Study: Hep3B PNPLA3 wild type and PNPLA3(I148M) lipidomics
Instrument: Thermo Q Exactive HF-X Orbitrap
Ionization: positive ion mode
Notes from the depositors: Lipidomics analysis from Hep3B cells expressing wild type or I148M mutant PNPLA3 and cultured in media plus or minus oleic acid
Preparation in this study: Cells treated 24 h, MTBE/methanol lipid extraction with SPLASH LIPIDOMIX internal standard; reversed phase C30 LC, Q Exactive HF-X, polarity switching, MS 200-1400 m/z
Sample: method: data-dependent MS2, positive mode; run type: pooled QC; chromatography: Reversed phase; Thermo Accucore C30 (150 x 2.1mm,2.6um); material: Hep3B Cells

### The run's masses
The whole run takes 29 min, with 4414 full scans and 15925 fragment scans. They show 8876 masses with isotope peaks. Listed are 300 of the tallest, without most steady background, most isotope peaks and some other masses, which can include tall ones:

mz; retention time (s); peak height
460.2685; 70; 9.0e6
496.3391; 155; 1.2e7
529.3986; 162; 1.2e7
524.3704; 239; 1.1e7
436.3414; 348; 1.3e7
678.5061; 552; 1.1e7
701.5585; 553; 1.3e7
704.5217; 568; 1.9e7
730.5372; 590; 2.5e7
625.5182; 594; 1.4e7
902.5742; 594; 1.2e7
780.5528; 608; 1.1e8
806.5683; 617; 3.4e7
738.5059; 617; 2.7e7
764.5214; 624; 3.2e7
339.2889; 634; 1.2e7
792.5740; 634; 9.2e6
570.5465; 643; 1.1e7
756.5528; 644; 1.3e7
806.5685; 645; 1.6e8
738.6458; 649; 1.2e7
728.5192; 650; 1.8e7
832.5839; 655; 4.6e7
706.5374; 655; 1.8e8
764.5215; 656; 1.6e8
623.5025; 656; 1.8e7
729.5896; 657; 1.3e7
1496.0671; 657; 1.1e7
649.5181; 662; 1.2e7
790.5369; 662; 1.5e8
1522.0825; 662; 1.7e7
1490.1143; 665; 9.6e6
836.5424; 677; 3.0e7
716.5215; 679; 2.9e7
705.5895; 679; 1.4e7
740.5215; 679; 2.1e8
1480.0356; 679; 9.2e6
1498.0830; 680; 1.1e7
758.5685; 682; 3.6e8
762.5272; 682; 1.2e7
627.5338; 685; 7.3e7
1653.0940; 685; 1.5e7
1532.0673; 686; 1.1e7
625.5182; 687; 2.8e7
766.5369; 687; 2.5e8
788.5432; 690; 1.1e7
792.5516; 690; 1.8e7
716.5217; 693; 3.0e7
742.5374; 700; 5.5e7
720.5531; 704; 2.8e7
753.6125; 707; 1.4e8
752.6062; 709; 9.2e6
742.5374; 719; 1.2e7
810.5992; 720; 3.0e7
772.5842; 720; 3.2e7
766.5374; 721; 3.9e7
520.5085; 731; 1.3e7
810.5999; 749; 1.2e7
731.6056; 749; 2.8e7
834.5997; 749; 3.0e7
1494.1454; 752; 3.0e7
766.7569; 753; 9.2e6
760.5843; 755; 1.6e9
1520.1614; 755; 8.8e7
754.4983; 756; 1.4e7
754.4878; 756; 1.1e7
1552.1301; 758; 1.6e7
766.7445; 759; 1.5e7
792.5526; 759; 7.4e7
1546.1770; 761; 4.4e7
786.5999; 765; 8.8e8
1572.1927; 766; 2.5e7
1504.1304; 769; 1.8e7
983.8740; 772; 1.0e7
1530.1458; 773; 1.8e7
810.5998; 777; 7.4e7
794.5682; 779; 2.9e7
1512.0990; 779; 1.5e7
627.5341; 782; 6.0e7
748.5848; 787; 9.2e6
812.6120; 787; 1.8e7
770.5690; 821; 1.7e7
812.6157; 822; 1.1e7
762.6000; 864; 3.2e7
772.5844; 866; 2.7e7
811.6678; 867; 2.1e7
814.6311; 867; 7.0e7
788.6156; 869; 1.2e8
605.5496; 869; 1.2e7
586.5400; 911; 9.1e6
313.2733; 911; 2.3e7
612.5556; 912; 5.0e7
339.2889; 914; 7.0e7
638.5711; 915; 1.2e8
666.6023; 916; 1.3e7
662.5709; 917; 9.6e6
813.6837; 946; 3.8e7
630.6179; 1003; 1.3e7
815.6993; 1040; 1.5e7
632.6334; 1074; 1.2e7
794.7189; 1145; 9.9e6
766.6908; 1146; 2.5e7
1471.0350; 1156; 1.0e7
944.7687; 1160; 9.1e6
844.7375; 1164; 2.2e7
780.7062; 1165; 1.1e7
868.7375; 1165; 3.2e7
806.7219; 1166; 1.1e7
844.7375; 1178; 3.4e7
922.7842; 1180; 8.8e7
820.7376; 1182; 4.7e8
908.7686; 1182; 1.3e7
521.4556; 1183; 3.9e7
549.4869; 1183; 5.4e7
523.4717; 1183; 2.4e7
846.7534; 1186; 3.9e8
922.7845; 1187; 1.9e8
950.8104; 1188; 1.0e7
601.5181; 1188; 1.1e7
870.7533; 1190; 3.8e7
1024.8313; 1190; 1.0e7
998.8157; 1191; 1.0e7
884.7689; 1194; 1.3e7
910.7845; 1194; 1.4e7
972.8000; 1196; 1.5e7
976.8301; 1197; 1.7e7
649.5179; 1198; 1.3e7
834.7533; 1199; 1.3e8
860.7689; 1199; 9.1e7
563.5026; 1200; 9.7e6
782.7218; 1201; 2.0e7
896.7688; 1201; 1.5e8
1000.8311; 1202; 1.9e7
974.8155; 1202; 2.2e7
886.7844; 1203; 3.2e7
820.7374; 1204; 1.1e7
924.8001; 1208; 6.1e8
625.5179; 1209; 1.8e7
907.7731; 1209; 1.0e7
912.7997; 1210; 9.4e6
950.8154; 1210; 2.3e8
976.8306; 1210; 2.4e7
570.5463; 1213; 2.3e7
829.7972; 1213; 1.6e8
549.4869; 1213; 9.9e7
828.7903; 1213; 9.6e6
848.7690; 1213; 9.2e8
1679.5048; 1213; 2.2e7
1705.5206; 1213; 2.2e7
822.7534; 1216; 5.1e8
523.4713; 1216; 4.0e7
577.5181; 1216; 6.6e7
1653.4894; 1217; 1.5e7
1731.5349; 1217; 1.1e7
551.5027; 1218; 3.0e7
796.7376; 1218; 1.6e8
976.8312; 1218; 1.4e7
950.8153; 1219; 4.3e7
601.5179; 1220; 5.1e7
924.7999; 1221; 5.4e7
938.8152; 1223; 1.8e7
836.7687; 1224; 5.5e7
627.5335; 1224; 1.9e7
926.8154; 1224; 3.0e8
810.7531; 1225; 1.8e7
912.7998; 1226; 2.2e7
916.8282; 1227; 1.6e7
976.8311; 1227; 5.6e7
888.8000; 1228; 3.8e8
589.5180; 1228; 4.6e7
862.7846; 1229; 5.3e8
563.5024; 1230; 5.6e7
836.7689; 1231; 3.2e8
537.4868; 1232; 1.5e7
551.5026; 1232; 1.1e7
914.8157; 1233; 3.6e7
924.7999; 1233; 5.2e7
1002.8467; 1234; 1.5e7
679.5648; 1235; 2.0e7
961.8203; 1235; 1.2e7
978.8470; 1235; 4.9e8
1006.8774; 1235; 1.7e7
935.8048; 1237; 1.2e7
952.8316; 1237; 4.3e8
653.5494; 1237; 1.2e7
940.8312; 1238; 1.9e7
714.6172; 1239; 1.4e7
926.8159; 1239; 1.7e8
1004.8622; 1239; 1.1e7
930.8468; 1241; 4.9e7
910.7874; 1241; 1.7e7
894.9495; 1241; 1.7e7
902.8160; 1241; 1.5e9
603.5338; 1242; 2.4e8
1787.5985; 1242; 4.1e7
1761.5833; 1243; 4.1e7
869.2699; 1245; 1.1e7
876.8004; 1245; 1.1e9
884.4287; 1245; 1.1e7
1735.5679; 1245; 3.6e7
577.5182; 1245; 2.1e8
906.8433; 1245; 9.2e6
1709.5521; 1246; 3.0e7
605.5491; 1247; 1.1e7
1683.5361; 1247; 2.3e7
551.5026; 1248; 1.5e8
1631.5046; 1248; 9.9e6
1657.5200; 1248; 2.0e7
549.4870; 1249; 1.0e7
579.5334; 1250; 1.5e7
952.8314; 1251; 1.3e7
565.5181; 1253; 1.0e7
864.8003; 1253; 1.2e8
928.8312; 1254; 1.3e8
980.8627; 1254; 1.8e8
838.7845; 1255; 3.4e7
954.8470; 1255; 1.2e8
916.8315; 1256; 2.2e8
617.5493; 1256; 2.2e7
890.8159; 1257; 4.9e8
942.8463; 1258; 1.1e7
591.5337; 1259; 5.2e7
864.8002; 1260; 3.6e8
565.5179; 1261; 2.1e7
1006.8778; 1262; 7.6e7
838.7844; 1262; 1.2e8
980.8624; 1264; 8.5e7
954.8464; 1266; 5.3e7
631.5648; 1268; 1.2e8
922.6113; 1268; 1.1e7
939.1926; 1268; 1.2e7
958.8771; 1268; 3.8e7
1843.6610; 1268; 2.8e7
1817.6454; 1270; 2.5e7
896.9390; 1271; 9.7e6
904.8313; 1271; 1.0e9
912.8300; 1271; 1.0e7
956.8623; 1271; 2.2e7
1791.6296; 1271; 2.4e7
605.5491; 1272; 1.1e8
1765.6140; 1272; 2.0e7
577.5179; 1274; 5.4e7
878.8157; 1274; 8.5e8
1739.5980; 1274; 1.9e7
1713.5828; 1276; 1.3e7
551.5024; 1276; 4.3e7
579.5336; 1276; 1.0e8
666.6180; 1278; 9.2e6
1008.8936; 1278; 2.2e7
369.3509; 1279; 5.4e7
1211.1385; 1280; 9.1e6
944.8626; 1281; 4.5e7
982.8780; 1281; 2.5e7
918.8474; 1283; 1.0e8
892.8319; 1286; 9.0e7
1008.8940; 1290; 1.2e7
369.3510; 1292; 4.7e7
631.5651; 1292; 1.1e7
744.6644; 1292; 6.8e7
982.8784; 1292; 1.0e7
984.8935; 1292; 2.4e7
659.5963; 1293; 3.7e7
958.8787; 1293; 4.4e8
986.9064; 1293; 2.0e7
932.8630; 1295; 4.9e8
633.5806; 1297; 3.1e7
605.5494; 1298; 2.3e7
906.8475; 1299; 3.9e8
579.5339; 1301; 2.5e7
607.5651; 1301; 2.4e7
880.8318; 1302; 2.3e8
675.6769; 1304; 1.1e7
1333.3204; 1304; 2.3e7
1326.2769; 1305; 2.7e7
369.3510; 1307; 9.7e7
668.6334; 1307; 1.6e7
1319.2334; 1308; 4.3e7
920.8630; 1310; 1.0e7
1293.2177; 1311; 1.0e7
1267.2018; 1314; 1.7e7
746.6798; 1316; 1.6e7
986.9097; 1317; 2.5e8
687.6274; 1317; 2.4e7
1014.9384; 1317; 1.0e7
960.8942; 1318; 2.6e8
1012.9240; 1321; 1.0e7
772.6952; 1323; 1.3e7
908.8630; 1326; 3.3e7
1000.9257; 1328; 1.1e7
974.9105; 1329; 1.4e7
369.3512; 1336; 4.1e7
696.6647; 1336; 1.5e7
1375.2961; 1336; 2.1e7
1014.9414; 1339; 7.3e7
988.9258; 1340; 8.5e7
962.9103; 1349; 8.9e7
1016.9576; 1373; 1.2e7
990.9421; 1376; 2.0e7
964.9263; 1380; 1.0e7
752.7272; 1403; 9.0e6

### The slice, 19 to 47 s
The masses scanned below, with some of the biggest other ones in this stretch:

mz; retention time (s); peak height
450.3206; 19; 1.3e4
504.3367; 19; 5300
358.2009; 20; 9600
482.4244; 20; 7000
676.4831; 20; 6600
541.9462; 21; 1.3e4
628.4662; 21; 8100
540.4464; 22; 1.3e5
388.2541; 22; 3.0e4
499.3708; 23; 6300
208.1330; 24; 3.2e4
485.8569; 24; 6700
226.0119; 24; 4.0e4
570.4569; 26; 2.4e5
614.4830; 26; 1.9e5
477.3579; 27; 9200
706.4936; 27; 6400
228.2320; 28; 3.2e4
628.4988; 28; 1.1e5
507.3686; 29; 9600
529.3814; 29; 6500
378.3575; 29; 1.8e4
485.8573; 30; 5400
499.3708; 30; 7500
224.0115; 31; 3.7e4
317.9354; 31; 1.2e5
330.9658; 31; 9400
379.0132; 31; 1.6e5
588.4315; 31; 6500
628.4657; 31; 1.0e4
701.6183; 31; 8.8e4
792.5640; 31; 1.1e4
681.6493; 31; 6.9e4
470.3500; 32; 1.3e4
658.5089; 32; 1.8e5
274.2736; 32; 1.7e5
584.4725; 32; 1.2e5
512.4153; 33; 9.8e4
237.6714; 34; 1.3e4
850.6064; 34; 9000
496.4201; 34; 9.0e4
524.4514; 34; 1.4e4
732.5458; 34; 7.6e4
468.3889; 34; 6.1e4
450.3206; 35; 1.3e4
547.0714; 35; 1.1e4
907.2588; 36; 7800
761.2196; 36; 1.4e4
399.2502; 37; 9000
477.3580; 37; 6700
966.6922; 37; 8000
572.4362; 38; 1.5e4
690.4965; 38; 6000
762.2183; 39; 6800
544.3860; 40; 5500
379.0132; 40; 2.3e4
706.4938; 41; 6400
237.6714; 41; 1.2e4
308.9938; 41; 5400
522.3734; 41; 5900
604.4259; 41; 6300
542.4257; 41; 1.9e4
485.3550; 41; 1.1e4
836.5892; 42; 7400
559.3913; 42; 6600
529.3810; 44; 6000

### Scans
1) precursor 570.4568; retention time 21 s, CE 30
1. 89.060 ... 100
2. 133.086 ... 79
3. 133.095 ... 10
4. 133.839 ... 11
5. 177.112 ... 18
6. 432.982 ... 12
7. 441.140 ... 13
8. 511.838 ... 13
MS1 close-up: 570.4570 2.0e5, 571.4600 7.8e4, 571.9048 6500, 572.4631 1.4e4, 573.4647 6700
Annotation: Likely formula C29H60O9 ([M+NH4]+, ion C29H64NO9+). Confidence 0.92. Class: Organooxygen compounds.
Possible structures for C29H60O9 [M+NH4]+ (probability): CCCCCCCCCCCC(C)OCCOCCOCCOCCOCCOCCOCCOCCO: 0.26 | CCCCCCCCCCCCCOCCOCCOCCOCCOCCOCCOCCOCCO: 0.14 | CCCCCCCCCCC(CC)OCCOCCOCCOCCOCCOCCOCCOCCO (in silico): 0.04 | CCCCCCC(CCCCCC)OCCOCCOCCOCCOCCOCCOCCOCCO (in silico): 0.03 | none of these: 0.53
Peak assignments: m/z 89.060 C4H9O2+ | m/z 133.086 C6H13O3+ | m/z 177.112 C8H17O4+

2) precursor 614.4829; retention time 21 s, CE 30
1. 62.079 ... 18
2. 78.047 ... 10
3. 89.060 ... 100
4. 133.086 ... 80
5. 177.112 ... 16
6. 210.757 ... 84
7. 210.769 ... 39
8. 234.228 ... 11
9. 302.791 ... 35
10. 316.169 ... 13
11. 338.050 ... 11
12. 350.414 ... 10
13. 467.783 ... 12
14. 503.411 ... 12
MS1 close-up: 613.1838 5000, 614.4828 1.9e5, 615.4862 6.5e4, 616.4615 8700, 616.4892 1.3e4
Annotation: Likely formula C31H64O10 ([M+NH4]+, ion C31H68NO10+).

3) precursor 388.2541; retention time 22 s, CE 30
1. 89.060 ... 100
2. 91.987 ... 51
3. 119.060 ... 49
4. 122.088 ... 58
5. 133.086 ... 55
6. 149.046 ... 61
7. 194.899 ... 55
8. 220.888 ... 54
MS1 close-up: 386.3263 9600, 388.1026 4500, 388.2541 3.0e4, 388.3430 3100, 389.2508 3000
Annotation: Likely Octaethylene glycol, OCCOCCOCCOCCOCCOCCOCCOCCO (C16H34O9, [M+NH4]+). Some main peaks are unassigned, so the spectrum may be mixed.

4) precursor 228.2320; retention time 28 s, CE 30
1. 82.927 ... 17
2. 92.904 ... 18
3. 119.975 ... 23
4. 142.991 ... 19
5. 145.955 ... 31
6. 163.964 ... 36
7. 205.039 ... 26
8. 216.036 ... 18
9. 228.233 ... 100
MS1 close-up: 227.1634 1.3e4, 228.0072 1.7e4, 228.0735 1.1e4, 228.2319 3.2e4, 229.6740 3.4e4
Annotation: Ion formula probably C14H30NO+. This spectrum alone may not be enough to confirm it. Some main peaks are unassigned, so the spectrum may be mixed. The spectrum may be mixed.

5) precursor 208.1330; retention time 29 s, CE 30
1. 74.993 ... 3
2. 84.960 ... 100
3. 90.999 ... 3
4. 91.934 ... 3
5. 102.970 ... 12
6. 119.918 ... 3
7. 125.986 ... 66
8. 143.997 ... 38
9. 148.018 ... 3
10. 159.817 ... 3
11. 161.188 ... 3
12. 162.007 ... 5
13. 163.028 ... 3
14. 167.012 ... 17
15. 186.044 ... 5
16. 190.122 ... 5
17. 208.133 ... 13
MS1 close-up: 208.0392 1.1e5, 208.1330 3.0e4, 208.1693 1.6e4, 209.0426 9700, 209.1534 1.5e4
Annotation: Ion formula probably C12H18NO2+. This spectrum alone may not be enough to confirm it. Some main peaks are unassigned, so the spectrum may be mixed. The spectrum may be mixed.

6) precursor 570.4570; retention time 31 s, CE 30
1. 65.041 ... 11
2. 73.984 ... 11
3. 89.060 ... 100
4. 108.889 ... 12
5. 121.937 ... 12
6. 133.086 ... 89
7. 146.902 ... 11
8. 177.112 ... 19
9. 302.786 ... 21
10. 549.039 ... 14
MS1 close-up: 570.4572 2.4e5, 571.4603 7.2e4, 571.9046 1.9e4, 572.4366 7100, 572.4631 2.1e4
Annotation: Likely formula C29H60O9 ([M+NH4]+, ion C29H64NO9+). Confidence 0.90. Class: Organooxygen compounds. This scan alone may not settle the call.
Possible structures for C29H60O9 [M+NH4]+ (probability): CCCCCCCCCCCC(C)OCCOCCOCCOCCOCCOCCOCCOCCO: 0.23 | CCCCCCCCCCCCCOCCOCCOCCOCCOCCOCCOCCOCCO: 0.13 | CCCCCCCCCCC(CC)OCCOCCOCCOCCOCCOCCOCCOCCO (in silico): 0.03 | CCCCCCC(CCCCCC)OCCOCCOCCOCCOCCOCCOCCOCCO (in silico): 0.03 | none of these: 0.58
Peak assignments: m/z 89.060 C4H9O2+ | m/z 133.086 C6H13O3+ | m/z 177.112 C8H17O4+

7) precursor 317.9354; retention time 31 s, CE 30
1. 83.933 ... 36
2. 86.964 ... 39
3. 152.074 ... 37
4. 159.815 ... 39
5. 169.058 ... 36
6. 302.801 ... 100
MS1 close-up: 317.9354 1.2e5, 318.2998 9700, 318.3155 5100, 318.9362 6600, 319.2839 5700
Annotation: Likely inorganic or metal-containing ion. Confidence 0.65.

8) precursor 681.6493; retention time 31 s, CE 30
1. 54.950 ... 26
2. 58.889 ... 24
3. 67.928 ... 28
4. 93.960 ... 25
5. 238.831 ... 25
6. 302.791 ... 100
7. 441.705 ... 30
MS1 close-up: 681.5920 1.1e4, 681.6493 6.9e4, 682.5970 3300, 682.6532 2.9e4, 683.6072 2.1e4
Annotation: Likely inorganic or metal-containing ion. Confidence 0.65.

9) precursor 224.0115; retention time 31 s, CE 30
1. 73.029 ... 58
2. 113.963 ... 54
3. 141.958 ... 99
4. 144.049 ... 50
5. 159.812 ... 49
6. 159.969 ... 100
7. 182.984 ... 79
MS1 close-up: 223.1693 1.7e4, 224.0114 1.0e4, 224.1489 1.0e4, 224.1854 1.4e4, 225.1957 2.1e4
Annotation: Likely inorganic or metal-containing ion. Confidence 0.65. The spectrum may be mixed.

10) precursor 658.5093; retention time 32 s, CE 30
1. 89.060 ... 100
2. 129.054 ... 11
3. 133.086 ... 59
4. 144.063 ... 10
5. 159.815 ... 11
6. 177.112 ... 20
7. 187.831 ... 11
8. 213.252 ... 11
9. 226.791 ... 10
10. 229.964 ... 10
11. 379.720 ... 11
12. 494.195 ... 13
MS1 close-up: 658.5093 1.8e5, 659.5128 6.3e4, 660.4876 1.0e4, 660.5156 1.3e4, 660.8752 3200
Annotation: Ion formula probably C33H72NO11+. This scan alone may not settle the call. Confidence 0.72.
Possible structures for C33H68O11 [M+NH4]+ (probability): C13-Alcohol-10-ethoxylate, CCCCCCCCCCCCCOCCOCCOCCOCCOCCOCCOCCOCCOCCOCCO: 0.19 | none of these: 0.81
Peak assignments: m/z 89.060 C4H9O2+ | m/z 129.054 C6H9O3+ | m/z 133.086 C6H13O3+ | m/z 177.112 C8H17O4+

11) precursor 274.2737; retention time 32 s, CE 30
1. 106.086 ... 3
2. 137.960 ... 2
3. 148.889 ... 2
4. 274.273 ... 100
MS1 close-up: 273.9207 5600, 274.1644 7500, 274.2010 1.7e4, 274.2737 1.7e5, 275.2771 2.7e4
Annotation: Ion formula probably C16H36NO2+.

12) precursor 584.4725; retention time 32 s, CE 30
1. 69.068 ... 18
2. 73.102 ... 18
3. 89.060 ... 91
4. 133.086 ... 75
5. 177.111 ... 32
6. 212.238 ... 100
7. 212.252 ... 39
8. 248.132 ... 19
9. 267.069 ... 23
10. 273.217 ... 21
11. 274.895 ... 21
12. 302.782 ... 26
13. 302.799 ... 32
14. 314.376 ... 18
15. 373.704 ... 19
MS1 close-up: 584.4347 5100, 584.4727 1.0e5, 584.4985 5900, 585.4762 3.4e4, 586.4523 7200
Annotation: Ion formula probably C30H66NO9+. Confidence 0.74.
Peak assignments: m/z 73.102 C5H13+ | m/z 89.060 C4H9O2+ | m/z 133.086 C6H13O3+ | m/z 212.238 C14H30N+

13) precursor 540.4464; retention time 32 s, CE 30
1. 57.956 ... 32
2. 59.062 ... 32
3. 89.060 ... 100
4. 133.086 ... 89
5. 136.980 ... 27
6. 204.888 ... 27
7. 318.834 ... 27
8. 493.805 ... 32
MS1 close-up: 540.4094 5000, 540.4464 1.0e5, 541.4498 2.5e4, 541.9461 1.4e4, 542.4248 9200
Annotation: Ion formula probably C28H62NO8+. Confidence 0.57.
Possible structures for C28H58O8 [M+NH4]+ (probability): CCCCCCCCCCCCCCOCCOCCOCCOCCOCCOCCOCCO: 0.26 | none of these: 0.74

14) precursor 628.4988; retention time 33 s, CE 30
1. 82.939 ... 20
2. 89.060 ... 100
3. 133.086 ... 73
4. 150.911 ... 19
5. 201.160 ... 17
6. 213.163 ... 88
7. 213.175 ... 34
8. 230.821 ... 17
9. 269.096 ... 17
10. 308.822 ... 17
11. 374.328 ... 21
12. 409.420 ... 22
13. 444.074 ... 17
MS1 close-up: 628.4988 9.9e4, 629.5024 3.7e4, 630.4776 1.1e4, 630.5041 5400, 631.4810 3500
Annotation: Ion formula probably C32H70NO10+.

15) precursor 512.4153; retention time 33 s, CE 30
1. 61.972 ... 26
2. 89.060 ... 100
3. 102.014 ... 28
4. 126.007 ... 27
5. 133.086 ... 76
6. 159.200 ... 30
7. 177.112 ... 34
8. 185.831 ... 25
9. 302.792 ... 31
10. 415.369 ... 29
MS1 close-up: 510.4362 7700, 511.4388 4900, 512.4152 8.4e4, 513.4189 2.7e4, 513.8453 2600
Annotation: Ion formula probably C26H58NO8+. Confidence 0.55.
Possible structures for C26H54O8 [M+NH4]+ (probability): Dodecylheptaglycol, CCCCCCCCCCCCOCCOCCOCCOCCOCCOCCOCCO: 0.22 | none of these: 0.78
Peak assignments: m/z 89.060 C4H9O2+ | m/z 133.086 C6H13O3+ | m/z 177.112 C8H17O4+

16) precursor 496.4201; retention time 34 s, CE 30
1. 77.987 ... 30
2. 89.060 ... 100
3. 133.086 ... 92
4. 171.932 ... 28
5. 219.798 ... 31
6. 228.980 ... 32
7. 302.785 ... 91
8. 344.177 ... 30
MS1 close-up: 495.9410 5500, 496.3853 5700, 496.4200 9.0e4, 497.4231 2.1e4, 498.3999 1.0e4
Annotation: Ion formula probably C26H58NO7+. Some main peaks are unassigned, so the spectrum may be mixed.

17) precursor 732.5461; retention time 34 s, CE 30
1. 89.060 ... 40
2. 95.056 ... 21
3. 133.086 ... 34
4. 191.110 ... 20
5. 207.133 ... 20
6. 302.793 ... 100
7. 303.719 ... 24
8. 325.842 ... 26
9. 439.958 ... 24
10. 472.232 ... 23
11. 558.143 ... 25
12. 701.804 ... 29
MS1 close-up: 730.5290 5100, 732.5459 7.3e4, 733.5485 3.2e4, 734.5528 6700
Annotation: Ion formula probably C36H78NO13+. Some main peaks are unassigned, so the spectrum may be mixed.

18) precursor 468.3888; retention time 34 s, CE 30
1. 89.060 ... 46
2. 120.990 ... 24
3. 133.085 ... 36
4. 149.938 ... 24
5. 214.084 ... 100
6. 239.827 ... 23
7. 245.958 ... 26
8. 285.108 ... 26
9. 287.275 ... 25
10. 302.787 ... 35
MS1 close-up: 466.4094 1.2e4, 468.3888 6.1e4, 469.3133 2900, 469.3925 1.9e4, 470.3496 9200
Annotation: Ion formula probably C24H54NO7+.

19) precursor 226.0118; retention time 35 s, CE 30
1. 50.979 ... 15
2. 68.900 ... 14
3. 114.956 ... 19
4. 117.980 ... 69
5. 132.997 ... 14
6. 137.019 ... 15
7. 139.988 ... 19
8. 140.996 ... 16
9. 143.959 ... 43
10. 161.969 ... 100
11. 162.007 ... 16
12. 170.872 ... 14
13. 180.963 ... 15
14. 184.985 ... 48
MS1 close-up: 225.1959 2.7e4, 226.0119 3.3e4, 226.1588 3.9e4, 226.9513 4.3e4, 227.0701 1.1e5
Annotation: Likely inorganic or metal-containing ion. Confidence 0.80. The spectrum may be mixed.

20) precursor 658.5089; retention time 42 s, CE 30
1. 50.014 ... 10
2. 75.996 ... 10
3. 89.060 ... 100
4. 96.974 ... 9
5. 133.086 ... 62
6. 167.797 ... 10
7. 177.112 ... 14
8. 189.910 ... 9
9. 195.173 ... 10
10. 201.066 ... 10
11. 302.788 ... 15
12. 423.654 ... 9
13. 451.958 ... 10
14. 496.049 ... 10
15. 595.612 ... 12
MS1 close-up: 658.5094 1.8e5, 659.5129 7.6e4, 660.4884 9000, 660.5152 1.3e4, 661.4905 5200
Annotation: Likely formula C33H68O11 ([M+NH4]+, ion C33H72NO11+). Confidence 0.74.
Possible structures for C33H68O11 [M+NH4]+ (probability): C13-Alcohol-10-ethoxylate, CCCCCCCCCCCCCOCCOCCOCCOCCOCCOCCOCCOCCOCCOCCO: 0.30 | none of these: 0.70
Peak assignments: m/z 89.060 C4H9O2+ | m/z 133.086 C6H13O3+ | m/z 177.112 C8H17O4+

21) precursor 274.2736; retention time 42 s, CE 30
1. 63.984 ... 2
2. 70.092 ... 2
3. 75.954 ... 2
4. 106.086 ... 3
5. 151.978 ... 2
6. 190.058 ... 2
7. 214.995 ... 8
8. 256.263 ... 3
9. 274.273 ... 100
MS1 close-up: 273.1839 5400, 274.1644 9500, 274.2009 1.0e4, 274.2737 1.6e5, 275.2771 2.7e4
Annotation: Ion formula probably C16H36NO2+.

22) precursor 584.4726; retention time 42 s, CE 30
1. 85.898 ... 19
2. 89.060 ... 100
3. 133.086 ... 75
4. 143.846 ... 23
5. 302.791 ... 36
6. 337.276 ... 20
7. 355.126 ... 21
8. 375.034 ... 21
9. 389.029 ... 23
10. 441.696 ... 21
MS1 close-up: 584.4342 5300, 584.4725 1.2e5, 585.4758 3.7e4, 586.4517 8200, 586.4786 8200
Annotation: Ion formula probably C30H66NO9+. Some main peaks are unassigned, so the spectrum may be mixed.

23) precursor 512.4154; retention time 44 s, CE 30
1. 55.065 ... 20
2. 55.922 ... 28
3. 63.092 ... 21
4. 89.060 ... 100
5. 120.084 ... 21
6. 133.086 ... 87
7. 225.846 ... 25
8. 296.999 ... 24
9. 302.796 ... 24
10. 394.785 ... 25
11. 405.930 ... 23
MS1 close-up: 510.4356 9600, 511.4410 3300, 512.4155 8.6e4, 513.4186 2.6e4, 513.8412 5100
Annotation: Ion formula probably C26H58NO8+. Some main peaks are unassigned, so the spectrum may be mixed.

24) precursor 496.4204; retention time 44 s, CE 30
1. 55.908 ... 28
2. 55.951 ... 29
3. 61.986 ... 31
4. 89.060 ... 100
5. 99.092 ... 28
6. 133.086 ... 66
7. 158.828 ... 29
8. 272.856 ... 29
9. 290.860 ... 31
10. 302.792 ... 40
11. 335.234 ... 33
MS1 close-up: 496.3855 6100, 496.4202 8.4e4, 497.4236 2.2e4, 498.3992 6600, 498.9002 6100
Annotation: Ion formula probably C26H58NO7+. Some main peaks are unassigned, so the spectrum may be mixed.

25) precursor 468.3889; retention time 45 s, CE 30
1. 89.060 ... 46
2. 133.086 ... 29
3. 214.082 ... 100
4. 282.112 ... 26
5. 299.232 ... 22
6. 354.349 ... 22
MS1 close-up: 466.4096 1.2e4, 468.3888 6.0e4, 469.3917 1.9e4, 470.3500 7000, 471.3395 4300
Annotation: No confident match or formula.

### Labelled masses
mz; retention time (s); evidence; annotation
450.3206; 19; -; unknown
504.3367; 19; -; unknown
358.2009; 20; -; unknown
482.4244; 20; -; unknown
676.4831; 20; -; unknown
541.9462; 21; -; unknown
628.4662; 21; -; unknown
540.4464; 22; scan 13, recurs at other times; tentatively C28H62NO8+ (perhaps background, or a peak's tail)
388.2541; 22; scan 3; likely Octaethylene glycol, C16H34O9 [M+NH4]+ (the spectrum may be mixed), usually a lab contaminant
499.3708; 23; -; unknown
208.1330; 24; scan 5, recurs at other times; tentatively C12H18NO2+ (the spectrum may be mixed) (perhaps background, or a peak's tail)
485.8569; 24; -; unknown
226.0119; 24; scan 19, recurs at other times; probably an inorganic or metal-containing ion (perhaps background, or a peak's tail)
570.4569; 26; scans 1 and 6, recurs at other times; probably C29H60O9 [M+NH4]+ (perhaps background, or a peak's tail)
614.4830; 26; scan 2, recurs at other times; probably C31H64O10 [M+NH4]+ (perhaps background, or a peak's tail)
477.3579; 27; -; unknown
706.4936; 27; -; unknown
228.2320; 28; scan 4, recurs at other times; tentatively C14H30NO+ (the spectrum may be mixed) (perhaps background, or a peak's tail)
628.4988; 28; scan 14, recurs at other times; tentatively C32H70NO10+ (perhaps background, or a peak's tail)
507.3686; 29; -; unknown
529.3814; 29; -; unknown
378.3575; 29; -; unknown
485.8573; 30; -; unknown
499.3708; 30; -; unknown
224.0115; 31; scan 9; probably an inorganic or metal-containing ion
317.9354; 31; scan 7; probably an inorganic or metal-containing ion
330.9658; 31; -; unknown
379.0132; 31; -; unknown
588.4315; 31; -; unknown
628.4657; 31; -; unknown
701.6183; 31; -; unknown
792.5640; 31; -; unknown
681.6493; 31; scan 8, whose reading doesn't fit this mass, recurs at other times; unknown (perhaps background, or a peak's tail)
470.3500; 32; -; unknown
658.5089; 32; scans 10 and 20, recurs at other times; probably C33H68O11 [M+NH4]+ (perhaps background, or a peak's tail)
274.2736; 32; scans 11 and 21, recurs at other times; tentatively C16H36NO2+ (perhaps background, or a peak's tail)
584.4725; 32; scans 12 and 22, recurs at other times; tentatively C30H66NO9+ (perhaps background, or a peak's tail)
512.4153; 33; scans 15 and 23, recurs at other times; tentatively C26H58NO8+ (perhaps background, or a peak's tail)
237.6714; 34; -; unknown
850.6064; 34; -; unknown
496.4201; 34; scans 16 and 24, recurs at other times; tentatively C26H58NO7+ (the spectrum may be mixed) (perhaps background, or a peak's tail)
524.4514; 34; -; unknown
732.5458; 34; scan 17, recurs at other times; tentatively C36H78NO13+ (the spectrum may be mixed) (perhaps background, or a peak's tail)
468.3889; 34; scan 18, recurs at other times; tentatively C24H54NO7+ (perhaps background, or a peak's tail)
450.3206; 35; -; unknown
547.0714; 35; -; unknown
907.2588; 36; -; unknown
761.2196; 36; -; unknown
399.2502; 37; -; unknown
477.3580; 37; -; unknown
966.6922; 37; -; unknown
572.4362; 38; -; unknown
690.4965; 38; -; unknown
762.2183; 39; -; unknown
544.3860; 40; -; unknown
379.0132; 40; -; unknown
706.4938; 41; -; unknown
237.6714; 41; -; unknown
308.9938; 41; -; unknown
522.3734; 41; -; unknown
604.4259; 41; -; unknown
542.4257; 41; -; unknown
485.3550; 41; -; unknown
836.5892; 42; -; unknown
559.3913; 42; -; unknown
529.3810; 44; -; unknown